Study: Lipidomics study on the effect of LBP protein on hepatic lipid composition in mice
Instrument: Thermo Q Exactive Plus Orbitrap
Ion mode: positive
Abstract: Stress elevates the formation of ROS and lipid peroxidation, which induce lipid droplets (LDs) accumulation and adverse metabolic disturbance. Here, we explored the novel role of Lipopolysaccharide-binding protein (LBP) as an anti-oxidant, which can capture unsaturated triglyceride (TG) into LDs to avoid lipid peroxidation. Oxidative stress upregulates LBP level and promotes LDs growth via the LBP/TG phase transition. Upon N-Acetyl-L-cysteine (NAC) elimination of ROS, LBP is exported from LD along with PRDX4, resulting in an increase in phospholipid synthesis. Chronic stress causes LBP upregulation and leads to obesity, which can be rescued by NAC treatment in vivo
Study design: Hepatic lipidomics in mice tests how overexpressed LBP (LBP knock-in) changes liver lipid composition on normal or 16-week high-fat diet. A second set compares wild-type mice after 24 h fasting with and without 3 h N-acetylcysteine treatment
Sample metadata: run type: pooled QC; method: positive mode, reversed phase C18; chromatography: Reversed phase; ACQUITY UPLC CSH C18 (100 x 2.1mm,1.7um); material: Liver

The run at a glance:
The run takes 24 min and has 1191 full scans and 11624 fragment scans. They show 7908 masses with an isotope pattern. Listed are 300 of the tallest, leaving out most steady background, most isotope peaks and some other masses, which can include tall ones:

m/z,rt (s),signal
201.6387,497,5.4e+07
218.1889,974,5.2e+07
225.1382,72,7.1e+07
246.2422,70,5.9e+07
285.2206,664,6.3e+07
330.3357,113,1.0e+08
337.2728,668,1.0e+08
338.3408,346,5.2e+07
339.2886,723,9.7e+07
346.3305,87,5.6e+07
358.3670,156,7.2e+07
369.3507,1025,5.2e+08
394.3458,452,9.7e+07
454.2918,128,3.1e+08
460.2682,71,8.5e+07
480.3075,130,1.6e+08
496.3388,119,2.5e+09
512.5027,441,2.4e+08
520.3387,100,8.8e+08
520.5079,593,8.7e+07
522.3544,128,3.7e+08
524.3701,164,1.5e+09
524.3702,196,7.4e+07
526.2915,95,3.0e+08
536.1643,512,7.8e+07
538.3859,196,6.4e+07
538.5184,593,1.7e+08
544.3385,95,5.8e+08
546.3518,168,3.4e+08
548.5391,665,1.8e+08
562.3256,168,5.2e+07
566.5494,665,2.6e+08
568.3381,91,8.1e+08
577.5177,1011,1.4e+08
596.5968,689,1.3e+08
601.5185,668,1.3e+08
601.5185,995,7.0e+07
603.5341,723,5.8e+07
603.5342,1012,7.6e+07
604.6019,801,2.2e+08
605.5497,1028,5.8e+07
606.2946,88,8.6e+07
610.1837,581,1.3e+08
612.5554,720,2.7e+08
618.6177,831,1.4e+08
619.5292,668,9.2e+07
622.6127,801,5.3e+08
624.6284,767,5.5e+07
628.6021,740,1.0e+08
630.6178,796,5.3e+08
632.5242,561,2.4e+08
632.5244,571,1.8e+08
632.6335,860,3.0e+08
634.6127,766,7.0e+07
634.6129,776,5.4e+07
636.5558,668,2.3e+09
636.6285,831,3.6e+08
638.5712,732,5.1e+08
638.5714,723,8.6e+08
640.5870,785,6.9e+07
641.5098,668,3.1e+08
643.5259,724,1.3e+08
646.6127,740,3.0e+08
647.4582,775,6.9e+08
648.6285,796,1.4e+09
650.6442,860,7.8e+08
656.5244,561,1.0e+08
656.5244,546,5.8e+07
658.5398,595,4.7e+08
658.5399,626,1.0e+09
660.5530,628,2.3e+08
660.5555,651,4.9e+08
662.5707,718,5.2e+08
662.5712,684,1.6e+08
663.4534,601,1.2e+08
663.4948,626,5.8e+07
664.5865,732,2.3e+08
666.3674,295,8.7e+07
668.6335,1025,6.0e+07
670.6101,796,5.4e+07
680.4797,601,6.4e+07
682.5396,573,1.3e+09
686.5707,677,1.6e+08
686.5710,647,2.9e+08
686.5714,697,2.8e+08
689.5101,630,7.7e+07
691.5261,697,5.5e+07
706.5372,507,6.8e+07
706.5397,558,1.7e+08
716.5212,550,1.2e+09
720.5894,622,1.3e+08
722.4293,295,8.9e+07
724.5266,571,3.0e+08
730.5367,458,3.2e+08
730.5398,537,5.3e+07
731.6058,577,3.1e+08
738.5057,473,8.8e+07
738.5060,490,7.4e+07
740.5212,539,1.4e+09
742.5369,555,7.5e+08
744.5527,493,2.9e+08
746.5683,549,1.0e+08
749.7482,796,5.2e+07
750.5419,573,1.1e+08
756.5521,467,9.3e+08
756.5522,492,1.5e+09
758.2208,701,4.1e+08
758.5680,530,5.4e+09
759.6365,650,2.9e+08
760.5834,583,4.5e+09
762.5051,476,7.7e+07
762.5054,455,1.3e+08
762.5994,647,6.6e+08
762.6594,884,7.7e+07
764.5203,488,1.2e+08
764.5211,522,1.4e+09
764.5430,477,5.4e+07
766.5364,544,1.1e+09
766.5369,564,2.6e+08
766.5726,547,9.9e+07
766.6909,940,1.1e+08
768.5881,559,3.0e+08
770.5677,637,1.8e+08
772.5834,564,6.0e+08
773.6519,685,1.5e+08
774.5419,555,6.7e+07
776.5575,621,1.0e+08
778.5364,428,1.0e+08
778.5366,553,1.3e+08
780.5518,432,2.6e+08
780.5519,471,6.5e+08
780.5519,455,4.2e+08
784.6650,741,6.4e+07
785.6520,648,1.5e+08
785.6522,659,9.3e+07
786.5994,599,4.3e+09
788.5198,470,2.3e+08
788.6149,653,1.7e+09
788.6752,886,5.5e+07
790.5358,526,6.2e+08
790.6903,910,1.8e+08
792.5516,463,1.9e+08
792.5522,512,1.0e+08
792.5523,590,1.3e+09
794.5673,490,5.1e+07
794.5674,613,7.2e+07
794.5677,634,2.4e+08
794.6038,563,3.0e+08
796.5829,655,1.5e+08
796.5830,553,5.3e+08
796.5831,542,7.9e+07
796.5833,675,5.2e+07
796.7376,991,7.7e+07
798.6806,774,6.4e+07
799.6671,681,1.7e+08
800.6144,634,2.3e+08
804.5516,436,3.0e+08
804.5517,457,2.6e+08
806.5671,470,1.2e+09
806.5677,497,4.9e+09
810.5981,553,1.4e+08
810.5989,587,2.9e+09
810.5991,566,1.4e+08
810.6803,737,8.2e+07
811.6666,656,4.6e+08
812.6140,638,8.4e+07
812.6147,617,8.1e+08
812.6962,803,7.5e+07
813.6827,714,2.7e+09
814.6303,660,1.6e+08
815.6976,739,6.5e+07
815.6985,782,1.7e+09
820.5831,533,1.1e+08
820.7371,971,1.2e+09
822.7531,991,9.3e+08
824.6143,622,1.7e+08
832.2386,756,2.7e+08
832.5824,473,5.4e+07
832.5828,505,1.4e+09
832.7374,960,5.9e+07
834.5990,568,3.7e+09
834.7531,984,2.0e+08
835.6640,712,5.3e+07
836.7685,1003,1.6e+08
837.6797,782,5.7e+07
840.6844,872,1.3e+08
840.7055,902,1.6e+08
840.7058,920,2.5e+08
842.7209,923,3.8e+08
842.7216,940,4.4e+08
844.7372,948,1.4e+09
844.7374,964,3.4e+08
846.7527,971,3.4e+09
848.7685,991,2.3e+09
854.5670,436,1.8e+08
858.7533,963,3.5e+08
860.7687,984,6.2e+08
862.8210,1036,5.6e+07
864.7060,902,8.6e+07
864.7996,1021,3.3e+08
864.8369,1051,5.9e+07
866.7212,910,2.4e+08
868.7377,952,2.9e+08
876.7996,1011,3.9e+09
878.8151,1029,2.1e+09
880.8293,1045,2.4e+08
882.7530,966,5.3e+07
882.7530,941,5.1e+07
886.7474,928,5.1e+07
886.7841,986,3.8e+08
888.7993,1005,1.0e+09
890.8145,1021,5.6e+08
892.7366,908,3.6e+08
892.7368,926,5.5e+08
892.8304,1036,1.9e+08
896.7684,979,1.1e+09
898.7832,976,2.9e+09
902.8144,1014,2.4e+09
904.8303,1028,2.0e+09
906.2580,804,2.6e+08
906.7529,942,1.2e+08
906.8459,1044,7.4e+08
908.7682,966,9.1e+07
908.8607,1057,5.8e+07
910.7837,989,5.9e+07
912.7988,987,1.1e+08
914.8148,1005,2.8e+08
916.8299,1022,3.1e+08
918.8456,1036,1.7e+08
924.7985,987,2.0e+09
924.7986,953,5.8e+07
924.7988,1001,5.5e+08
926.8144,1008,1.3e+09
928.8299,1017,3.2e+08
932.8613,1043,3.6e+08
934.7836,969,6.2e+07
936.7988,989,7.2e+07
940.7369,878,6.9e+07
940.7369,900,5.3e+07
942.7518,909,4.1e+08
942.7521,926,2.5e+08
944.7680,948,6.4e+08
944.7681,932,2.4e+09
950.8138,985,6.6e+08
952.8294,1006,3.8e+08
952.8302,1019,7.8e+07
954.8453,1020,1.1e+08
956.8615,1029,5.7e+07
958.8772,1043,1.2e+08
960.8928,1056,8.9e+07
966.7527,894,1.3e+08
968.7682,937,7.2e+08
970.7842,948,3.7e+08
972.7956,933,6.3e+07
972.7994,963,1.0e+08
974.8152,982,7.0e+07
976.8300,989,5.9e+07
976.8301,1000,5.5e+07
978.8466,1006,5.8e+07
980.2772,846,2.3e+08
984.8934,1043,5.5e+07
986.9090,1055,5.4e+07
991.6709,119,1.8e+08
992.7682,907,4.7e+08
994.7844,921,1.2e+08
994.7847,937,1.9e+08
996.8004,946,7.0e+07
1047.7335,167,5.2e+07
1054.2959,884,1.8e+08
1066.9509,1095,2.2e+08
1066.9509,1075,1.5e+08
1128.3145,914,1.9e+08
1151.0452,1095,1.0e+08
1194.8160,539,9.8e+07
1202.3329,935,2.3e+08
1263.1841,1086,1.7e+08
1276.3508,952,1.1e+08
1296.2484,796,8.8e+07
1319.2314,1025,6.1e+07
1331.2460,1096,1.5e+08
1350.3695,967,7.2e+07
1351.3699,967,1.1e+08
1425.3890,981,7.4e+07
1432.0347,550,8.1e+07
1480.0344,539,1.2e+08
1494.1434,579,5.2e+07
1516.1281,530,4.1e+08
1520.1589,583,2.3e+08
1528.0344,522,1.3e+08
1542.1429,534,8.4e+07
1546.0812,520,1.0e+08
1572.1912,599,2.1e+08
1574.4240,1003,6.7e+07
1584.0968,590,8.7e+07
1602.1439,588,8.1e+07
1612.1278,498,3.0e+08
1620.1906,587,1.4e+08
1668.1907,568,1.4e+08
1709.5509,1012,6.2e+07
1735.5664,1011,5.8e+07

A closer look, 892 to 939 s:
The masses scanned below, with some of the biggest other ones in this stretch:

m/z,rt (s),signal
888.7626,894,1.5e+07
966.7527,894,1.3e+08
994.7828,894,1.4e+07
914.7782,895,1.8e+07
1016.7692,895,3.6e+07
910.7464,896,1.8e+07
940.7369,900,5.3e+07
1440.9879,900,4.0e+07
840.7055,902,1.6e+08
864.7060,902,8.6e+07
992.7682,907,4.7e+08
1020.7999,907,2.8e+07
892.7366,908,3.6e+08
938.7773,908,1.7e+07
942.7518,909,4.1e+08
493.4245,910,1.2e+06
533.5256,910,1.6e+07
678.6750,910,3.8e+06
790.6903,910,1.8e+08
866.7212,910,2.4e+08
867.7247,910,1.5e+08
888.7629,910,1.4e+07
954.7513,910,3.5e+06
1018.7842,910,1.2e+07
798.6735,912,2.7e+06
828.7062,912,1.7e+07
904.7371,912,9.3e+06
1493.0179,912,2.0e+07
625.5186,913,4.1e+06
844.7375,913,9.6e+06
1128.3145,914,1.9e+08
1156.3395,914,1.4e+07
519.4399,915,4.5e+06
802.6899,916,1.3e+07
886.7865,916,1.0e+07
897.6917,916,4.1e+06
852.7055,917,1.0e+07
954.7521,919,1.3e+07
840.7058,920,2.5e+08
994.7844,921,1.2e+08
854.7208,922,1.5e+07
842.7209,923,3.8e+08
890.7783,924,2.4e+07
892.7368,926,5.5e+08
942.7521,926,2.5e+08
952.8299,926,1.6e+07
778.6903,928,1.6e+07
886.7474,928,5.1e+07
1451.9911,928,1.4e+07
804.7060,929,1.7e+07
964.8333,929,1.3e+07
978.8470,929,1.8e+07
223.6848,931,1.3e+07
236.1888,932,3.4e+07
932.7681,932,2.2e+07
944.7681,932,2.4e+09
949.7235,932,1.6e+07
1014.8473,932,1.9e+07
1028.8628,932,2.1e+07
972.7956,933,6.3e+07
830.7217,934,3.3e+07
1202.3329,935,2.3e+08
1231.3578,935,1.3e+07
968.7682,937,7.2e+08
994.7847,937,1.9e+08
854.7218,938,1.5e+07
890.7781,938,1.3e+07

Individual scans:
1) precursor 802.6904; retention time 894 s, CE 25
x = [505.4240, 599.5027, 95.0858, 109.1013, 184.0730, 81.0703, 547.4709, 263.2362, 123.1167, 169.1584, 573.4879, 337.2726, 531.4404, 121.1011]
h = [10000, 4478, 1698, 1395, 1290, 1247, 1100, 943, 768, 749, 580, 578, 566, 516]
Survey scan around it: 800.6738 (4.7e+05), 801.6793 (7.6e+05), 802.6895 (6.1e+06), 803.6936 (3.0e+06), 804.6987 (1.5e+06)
[M+NH4]+ of TG 47:4, C50H88O6 (rule-based lipid annotation).
Peak formulas, by exact mass:
81.0703 C6H9+
95.0858 C7H11+
109.1013 C8H13+
121.1011 C9H13+
123.1167 C9H15+
169.1584 C11H21O+
505.4240 C32H57O4+
531.4404 C34H59O4+
547.4709 C35H63O4+
573.4879 C37H65O4+
599.5027 C39H67O4+

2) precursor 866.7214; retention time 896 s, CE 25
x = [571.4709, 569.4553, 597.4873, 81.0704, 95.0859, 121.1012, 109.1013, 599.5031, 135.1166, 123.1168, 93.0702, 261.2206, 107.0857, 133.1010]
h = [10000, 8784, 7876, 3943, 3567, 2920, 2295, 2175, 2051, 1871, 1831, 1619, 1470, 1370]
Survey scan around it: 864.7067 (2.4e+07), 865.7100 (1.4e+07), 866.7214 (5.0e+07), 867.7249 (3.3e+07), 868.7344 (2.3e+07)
Lipid: TG 52:7 (C55H92O6, [M+NH4]+).
Peak formulas, by exact mass:
81.0704 C6H9+
93.0702 C7H9+
95.0859 C7H11+
107.0857 C8H11+
109.1013 C8H13+
121.1012 C9H13+
123.1168 C9H15+
133.1010 C10H13+
135.1166 C10H15+
569.4553 C37H61O4+
571.4709 C37H63O4+
597.4873 C39H65O4+
599.5031 C39H67O4+

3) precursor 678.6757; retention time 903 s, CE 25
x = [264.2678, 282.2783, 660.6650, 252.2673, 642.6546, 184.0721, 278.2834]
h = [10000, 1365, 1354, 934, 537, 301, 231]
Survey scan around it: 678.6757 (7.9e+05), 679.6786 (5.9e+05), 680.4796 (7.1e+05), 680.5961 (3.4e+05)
[M+H]+ of Cer 18:1;O2/26:0, C44H87NO3 (rule-based lipid annotation).
Peak formulas, by exact mass:
642.6546 C44H84NO+
660.6650 C44H86NO2+

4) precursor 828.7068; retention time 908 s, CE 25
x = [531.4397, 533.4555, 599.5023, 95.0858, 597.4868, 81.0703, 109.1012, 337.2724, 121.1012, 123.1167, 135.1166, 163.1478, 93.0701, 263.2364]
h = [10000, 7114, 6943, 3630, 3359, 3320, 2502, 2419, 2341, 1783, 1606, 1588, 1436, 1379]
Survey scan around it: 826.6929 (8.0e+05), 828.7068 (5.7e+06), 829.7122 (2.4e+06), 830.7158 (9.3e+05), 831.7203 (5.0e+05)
Lipid: TG 49:5 (C52H90O6, [M+NH4]+).
Peak formulas, by exact mass:
81.0703 C6H9+
93.0701 C7H9+
95.0858 C7H11+
109.1012 C8H13+
121.1012 C9H13+
123.1167 C9H15+
135.1166 C10H15+
163.1478 C12H19+
263.2364 C18H31O+
531.4397 C34H59O4+
533.4555 C34H61O4+
597.4868 C39H65O4+
599.5023 C39H67O4+

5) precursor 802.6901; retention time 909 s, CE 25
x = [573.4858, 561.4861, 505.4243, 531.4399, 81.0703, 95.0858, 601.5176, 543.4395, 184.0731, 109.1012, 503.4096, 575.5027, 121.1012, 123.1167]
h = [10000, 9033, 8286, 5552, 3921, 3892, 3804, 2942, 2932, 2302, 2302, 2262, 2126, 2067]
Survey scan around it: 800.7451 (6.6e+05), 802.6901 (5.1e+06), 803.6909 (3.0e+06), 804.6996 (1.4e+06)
triacylglycerol; TG 47:4; C50H88O6; [M+NH4]+.
Peak formulas, by exact mass:
81.0703 C6H9+
95.0858 C7H11+
109.1012 C8H13+
121.1012 C9H13+
123.1167 C9H15+
503.4096 C32H55O4+
505.4243 C32H57O4+
531.4399 C34H59O4+
575.5027 C37H67O4+

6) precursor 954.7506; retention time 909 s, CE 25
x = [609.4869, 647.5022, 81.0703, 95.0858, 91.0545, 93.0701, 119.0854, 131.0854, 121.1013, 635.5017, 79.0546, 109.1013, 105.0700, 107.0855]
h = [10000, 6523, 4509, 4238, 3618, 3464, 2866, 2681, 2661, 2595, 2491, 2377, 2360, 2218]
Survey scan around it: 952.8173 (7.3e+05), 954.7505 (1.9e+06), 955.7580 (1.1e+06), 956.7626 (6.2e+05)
Composition C62H100NO6+; not identified further. Likely class: Glycerolipids.
Peak formulas, by exact mass:
79.0546 C6H7+
81.0703 C6H9+
91.0545 C7H7+
93.0701 C7H9+
95.0858 C7H11+
105.0700 C8H9+
107.0855 C8H11+
109.1013 C8H13+
119.0854 C9H11+
121.1013 C9H13+
131.0854 C10H11+
609.4869 C40H65O4+
647.5022 C43H67O4+

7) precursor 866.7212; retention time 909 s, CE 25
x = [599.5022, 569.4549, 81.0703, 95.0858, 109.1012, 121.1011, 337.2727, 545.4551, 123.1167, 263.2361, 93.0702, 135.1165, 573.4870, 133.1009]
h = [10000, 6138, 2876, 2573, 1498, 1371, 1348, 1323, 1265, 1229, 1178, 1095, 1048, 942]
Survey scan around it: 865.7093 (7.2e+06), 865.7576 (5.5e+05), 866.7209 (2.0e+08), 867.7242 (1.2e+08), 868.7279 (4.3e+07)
[M+NH4]+ of TG 52:7, C55H92O6 (rule-based lipid annotation).
Peak formulas, by exact mass:
81.0703 C6H9+
93.0702 C7H9+
95.0858 C7H11+
109.1012 C8H13+
121.1011 C9H13+
123.1167 C9H15+
133.1009 C10H13+
135.1165 C10H15+
573.4870 C37H65O4+
599.5022 C39H67O4+

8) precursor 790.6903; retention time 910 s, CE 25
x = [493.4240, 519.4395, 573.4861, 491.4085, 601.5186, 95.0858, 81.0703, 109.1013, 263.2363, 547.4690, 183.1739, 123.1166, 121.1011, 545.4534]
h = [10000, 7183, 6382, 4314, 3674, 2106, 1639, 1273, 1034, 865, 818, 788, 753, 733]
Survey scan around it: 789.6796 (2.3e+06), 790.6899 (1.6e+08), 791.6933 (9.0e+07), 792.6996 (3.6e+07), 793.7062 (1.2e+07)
triacylglycerol; TG 46:3; C49H88O6; [M+NH4]+.
Peak formulas, by exact mass:
81.0703 C6H9+
95.0858 C7H11+
109.1013 C8H13+
121.1011 C9H13+
123.1166 C9H15+
183.1739 C12H23O+
491.4085 C31H55O4+
601.5186 C39H69O4+

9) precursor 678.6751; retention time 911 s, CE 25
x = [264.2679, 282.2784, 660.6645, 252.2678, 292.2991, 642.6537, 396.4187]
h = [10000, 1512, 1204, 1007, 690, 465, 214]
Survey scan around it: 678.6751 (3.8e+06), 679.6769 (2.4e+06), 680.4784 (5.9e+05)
The fragments point to ceramide: Cer 18:1;O2/26:0, C44H87NO3, [M+H]+.
Peak formulas, by exact mass:
642.6537 C44H84NO+
660.6645 C44H86NO2+

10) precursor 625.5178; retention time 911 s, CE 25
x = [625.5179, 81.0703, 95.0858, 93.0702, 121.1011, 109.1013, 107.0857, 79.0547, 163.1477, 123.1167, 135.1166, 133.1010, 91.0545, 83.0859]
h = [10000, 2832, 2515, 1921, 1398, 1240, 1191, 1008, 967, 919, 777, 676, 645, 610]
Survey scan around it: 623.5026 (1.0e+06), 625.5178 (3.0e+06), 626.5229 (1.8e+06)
Composition C41H69O4+; not identified further. Likely class: Glycerolipids.
Peak formulas, by exact mass:
79.0547 C6H7+
81.0703 C6H9+
83.0859 C6H11+
91.0545 C7H7+
93.0702 C7H9+
95.0858 C7H11+
107.0857 C8H11+
109.1013 C8H13+
121.1011 C9H13+
123.1167 C9H15+
133.1010 C10H13+
135.1166 C10H15+
163.1477 C12H19+
625.5179 C41H69O4+ (precursor)

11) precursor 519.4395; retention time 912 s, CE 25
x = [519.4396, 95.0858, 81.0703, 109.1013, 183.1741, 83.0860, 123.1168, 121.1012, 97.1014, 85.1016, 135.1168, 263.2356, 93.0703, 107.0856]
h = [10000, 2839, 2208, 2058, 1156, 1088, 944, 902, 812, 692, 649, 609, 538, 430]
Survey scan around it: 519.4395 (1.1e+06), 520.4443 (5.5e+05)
Composition C33H59O4+; not identified further. Likely class: Glycerolipids.
Peak formulas, by exact mass:
81.0703 C6H9+
83.0860 C6H11+
85.1016 C6H13+
93.0703 C7H9+
95.0858 C7H11+
97.1014 C7H13+
107.0856 C8H11+
109.1013 C8H13+
121.1012 C9H13+
123.1168 C9H15+
135.1168 C10H15+
183.1741 C12H23O+
519.4396 C33H59O4+ (precursor)

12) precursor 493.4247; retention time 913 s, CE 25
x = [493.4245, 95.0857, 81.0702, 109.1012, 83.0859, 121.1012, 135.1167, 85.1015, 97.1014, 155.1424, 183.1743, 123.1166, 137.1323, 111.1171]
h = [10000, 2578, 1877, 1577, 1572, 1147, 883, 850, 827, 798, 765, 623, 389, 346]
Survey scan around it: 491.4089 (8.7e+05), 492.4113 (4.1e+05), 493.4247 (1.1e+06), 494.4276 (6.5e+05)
Composition C31H57O4+; not identified further. Likely class: Glycerolipids.
Peak formulas, by exact mass:
81.0702 C6H9+
83.0859 C6H11+
85.1015 C6H13+
95.0857 C7H11+
97.1014 C7H13+
109.1012 C8H13+
111.1171 C8H15+
121.1012 C9H13+
123.1166 C9H15+
135.1167 C10H15+
137.1323 C10H17+
155.1424 C10H19O+
183.1743 C12H23O+
493.4245 C31H57O4+ (precursor)

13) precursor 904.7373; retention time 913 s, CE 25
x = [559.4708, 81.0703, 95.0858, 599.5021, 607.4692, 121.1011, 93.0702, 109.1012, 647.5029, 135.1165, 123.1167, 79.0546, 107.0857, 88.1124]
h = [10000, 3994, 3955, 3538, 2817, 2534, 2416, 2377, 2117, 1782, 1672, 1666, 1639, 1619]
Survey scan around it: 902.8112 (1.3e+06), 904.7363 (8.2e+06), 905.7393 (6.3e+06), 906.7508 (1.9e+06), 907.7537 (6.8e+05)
Composition C58H98NO6+; not identified further. Likely class: Glycerolipids.
Peak formulas, by exact mass:
79.0546 C6H7+
81.0703 C6H9+
93.0702 C7H9+
95.0858 C7H11+
107.0857 C8H11+
109.1012 C8H13+
121.1011 C9H13+
123.1167 C9H15+
135.1165 C10H15+
559.4708 C36H63O4+
599.5021 C39H67O4+
647.5029 C43H67O4+

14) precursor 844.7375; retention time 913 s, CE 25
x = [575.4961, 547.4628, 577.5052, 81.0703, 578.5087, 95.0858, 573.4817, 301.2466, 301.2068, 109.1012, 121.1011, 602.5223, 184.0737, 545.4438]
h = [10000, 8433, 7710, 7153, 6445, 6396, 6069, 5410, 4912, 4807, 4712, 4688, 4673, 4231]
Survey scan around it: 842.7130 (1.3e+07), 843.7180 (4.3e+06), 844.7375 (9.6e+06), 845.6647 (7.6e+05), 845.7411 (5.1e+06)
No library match. No confident formula. Fragments with one fitting formula: 121.1011 C9H13+, 109.1012 C8H13+, 95.0858 C7H11+, 81.0703 C6H9+.

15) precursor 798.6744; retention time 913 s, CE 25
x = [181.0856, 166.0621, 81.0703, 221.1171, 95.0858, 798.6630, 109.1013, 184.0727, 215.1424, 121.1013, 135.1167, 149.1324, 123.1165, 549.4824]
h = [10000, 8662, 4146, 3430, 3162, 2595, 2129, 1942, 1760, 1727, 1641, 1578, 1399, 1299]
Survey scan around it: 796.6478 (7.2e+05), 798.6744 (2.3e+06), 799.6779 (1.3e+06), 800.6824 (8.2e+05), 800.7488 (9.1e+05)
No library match. No confident formula. Fragments with one fitting formula: 149.1324 C11H17+, 135.1167 C10H15+, 123.1165 C9H15+, 121.1013 C9H13+, 109.1013 C8H13+, 95.0858 C7H11+, 81.0703 C6H9+.

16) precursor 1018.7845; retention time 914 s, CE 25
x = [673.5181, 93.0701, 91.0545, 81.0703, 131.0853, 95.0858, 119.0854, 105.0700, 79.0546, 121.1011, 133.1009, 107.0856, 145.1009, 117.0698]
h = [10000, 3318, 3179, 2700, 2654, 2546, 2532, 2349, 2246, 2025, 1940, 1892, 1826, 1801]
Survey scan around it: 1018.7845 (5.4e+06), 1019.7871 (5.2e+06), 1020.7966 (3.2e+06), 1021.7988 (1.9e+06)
Composition C67H104NO6+; not identified further. Likely class: Glycerolipids.
Peak formulas, by exact mass:
79.0546 C6H7+
81.0703 C6H9+
91.0545 C7H7+
93.0701 C7H9+
95.0858 C7H11+
105.0700 C8H9+
107.0856 C8H11+
117.0698 C9H9+
119.0854 C9H11+
121.1011 C9H13+
131.0853 C10H11+
133.1009 C10H13+
145.1009 C11H13+
673.5181 C45H69O4+

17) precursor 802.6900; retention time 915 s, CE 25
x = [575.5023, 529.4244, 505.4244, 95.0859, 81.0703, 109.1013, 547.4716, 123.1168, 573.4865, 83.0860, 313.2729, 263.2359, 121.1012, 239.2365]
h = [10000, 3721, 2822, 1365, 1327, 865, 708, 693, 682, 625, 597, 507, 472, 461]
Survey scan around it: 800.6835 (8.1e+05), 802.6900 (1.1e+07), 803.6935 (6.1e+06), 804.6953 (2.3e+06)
[M+NH4]+ of TG 47:4, C50H88O6 (rule-based lipid annotation).
Peak formulas, by exact mass:
81.0703 C6H9+
83.0860 C6H11+
95.0859 C7H11+
109.1013 C8H13+
121.1012 C9H13+
123.1168 C9H15+
239.2365 C16H31O+
505.4244 C32H57O4+
529.4244 C34H57O4+
547.4716 C35H63O4+
573.4865 C37H65O4+
575.5023 C37H67O4+

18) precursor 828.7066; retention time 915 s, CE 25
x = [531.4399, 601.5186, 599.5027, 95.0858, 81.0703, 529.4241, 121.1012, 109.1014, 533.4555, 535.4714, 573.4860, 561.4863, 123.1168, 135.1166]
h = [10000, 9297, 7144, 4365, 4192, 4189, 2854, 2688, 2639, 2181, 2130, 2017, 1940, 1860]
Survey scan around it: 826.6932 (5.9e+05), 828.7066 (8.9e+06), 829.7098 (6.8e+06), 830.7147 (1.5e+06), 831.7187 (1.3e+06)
triacylglycerol; TG 49:5; C52H90O6; [M+NH4]+.
Peak formulas, by exact mass:
81.0703 C6H9+
95.0858 C7H11+
109.1014 C8H13+
121.1012 C9H13+
123.1168 C9H15+
135.1166 C10H15+
529.4241 C34H57O4+
531.4399 C34H59O4+
533.4555 C34H61O4+
535.4714 C34H63O4+
599.5027 C39H67O4+
601.5186 C39H69O4+

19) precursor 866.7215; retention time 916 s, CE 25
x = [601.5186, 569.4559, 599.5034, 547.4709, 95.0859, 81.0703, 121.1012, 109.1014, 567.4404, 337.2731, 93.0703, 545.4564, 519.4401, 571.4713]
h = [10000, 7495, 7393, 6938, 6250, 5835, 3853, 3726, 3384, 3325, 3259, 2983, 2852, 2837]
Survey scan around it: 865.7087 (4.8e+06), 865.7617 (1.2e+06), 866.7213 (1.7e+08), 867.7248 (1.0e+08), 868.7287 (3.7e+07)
Lipid: TG 52:7 (C55H92O6, [M+NH4]+).
Peak formulas, by exact mass:
81.0703 C6H9+
93.0703 C7H9+
95.0859 C7H11+
109.1014 C8H13+
121.1012 C9H13+
337.2731 C21H37O3+
519.4401 C33H59O4+
545.4564 C35H61O4+
547.4709 C35H63O4+
567.4404 C37H59O4+
569.4559 C37H61O4+
571.4713 C37H63O4+
599.5034 C39H67O4+
601.5186 C39H69O4+

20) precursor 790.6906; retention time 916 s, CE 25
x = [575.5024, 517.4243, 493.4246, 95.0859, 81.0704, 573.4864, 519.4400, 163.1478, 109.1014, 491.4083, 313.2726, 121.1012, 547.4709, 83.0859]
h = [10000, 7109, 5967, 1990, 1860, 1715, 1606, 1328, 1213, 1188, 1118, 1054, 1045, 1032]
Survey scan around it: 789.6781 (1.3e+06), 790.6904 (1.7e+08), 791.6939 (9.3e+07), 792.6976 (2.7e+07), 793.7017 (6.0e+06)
Level 3: TG 46:3 | C49H88O6 | [M+NH4]+.
Peak formulas, by exact mass:
81.0704 C6H9+
83.0859 C6H11+
95.0859 C7H11+
109.1014 C8H13+
121.1012 C9H13+
163.1478 C12H19+
493.4246 C31H57O4+
517.4243 C33H57O4+
519.4400 C33H59O4+
547.4709 C35H63O4+
575.5024 C37H67O4+

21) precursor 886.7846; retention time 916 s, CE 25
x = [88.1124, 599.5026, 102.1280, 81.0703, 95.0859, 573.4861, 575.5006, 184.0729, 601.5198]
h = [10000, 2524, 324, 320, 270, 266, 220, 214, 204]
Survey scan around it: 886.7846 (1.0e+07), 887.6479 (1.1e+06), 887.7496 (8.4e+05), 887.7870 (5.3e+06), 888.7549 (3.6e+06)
Composition C56H104NO6+; not identified further. Likely class: Glycerolipids.
Peak formulas, by exact mass:
599.5026 C39H67O4+

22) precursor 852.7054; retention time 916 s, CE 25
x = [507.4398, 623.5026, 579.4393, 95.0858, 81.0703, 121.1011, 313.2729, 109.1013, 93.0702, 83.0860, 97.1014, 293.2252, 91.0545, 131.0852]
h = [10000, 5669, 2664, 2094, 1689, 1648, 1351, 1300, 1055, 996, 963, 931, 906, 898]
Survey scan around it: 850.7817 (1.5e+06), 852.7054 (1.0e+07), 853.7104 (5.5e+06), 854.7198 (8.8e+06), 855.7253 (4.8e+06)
Level 3: TG 51:7 | C54H90O6 | [M+NH4]+.
Peak formulas, by exact mass:
81.0703 C6H9+
83.0860 C6H11+
91.0545 C7H7+
93.0702 C7H9+
95.0858 C7H11+
97.1014 C7H13+
109.1013 C8H13+
121.1011 C9H13+
131.0852 C10H11+
507.4398 C32H59O4+
623.5026 C41H67O4+

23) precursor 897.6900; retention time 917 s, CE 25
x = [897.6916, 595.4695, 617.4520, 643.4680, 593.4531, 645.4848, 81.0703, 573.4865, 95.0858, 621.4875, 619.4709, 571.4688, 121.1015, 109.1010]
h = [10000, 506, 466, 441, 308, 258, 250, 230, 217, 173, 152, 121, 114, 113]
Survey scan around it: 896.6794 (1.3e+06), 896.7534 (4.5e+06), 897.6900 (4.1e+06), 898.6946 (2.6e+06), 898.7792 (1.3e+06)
Tentative composition C57H94NaO6+.
Peak formulas, by exact mass:
81.0703 C6H9+
95.0858 C7H11+
109.1010 C8H13+
121.1015 C9H13+
571.4688 C35H64NaO4+
593.4531 C37H62NaO4+
595.4695 C37H64NaO4+
645.4848 C41H66NaO4+
897.6916 C57H94NaO6+ (precursor)

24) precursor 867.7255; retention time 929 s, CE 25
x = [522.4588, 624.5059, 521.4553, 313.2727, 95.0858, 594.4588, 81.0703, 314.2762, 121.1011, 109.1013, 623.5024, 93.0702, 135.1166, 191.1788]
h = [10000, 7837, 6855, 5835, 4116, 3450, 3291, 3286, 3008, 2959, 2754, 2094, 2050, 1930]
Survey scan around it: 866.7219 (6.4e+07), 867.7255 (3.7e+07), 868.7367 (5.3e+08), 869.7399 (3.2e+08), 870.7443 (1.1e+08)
Composition C55H96NO6+; not identified further. Likely class: Glycerolipids. The selected precursor is its M+1 isotope peak.

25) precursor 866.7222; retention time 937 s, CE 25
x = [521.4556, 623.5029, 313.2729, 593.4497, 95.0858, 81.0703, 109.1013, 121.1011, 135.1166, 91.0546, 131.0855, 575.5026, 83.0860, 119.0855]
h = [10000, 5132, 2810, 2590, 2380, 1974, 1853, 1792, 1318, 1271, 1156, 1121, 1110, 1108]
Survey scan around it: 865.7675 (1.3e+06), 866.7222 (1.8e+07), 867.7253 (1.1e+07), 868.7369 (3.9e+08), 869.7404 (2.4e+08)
Ion C55H96NO6+, likely [M+NH4]+ of C55H92O6; structure open. Likely class: Glycerolipids.
Peak formulas, by exact mass:
81.0703 C6H9+
83.0860 C6H11+
91.0546 C7H7+
95.0858 C7H11+
109.1013 C8H13+
119.0855 C9H11+
121.1011 C9H13+
131.0855 C10H11+
135.1166 C10H15+
521.4556 C33H61O4+
575.5026 C37H67O4+
623.5029 C41H67O4+

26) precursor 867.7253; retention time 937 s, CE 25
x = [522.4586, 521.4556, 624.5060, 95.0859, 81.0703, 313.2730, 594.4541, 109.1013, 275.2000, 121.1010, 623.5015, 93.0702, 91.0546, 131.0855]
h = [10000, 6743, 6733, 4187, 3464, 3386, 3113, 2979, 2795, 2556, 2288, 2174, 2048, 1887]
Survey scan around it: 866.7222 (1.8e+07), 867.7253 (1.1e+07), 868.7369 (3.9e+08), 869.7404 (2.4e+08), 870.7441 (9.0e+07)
Composition C55H96NO6+; not identified further. Likely class: Glycerolipids. The selected precursor is its M+1 isotope peak.

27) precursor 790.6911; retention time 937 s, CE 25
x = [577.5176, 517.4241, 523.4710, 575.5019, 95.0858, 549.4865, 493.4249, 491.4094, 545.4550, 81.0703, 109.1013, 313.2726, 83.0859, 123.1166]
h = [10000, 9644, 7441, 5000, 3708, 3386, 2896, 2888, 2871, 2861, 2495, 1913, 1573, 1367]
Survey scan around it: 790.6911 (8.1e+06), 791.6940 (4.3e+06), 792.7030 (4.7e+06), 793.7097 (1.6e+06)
[M+NH4]+ of TG 46:3, C49H88O6 (rule-based lipid annotation).
Peak formulas, by exact mass:
81.0703 C6H9+
83.0859 C6H11+
95.0858 C7H11+
109.1013 C8H13+
123.1166 C9H15+
491.4094 C31H55O4+
493.4249 C31H57O4+
517.4241 C33H57O4+
523.4710 C33H63O4+

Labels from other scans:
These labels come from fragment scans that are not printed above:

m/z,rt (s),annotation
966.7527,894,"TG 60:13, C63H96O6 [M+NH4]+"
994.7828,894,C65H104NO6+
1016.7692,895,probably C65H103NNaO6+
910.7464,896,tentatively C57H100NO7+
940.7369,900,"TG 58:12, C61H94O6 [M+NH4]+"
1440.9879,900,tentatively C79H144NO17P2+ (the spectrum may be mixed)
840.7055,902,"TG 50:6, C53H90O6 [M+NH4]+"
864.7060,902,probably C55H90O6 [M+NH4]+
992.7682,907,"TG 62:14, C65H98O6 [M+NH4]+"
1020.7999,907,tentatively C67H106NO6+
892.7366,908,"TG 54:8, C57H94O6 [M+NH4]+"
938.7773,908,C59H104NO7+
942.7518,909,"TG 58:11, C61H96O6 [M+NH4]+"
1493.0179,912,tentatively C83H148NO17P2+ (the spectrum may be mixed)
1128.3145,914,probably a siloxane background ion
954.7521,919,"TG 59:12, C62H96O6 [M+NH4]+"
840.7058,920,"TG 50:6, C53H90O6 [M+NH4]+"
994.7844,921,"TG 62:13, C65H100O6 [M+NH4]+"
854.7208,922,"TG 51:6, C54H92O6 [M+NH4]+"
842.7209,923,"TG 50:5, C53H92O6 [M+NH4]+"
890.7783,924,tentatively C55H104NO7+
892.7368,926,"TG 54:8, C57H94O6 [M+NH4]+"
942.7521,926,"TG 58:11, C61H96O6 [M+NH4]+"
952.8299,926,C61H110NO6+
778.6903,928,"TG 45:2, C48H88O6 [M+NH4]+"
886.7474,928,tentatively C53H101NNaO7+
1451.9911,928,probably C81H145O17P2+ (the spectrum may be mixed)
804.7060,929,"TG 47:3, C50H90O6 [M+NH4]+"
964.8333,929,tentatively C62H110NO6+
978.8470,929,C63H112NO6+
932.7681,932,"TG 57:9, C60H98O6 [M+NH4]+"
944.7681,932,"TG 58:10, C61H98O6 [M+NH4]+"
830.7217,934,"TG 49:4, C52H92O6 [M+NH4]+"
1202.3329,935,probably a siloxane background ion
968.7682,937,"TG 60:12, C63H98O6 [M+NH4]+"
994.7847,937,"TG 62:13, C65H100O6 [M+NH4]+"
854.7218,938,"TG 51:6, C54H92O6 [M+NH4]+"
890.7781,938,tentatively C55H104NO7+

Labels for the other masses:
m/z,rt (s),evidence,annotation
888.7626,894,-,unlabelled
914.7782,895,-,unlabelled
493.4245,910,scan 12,C31H57O4+
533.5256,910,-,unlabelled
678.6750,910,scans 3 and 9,"Cer 18:1;O2/26:0, C44H87NO3 [M+H]+"
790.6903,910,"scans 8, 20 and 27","TG 46:3, C49H88O6 [M+NH4]+"
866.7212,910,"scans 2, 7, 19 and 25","TG 52:7, C55H92O6 [M+NH4]+"
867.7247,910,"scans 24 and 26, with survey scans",probably an isotope peak of 866.7212
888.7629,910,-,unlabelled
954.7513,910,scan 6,C62H100NO6+
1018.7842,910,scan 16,C67H104NO6+
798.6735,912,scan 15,unlabelled
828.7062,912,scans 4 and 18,"TG 49:5, C52H90O6 [M+NH4]+"
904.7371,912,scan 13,C58H98NO6+
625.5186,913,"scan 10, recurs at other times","C41H69O4+ (perhaps background, or a peak's tail)"
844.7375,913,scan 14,unlabelled
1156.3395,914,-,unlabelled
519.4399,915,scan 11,C33H59O4+
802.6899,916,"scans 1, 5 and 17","TG 47:4, C50H88O6 [M+NH4]+"
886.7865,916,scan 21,C56H104NO6+
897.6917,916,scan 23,tentatively C57H94NaO6+
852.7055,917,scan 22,"TG 51:7, C54H90O6 [M+NH4]+"
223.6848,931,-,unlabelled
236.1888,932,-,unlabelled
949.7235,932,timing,probably [M+Na]+ of the molecule that gives 944.7681 (TG 58:10)
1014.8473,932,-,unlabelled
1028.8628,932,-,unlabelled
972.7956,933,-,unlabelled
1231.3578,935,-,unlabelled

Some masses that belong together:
- At 932 s, 2 masses probably come from one molecule, TG 58:10 (C61H98O6): 944.7681 [M+NH4]+ and 949.7235 [M+Na]+.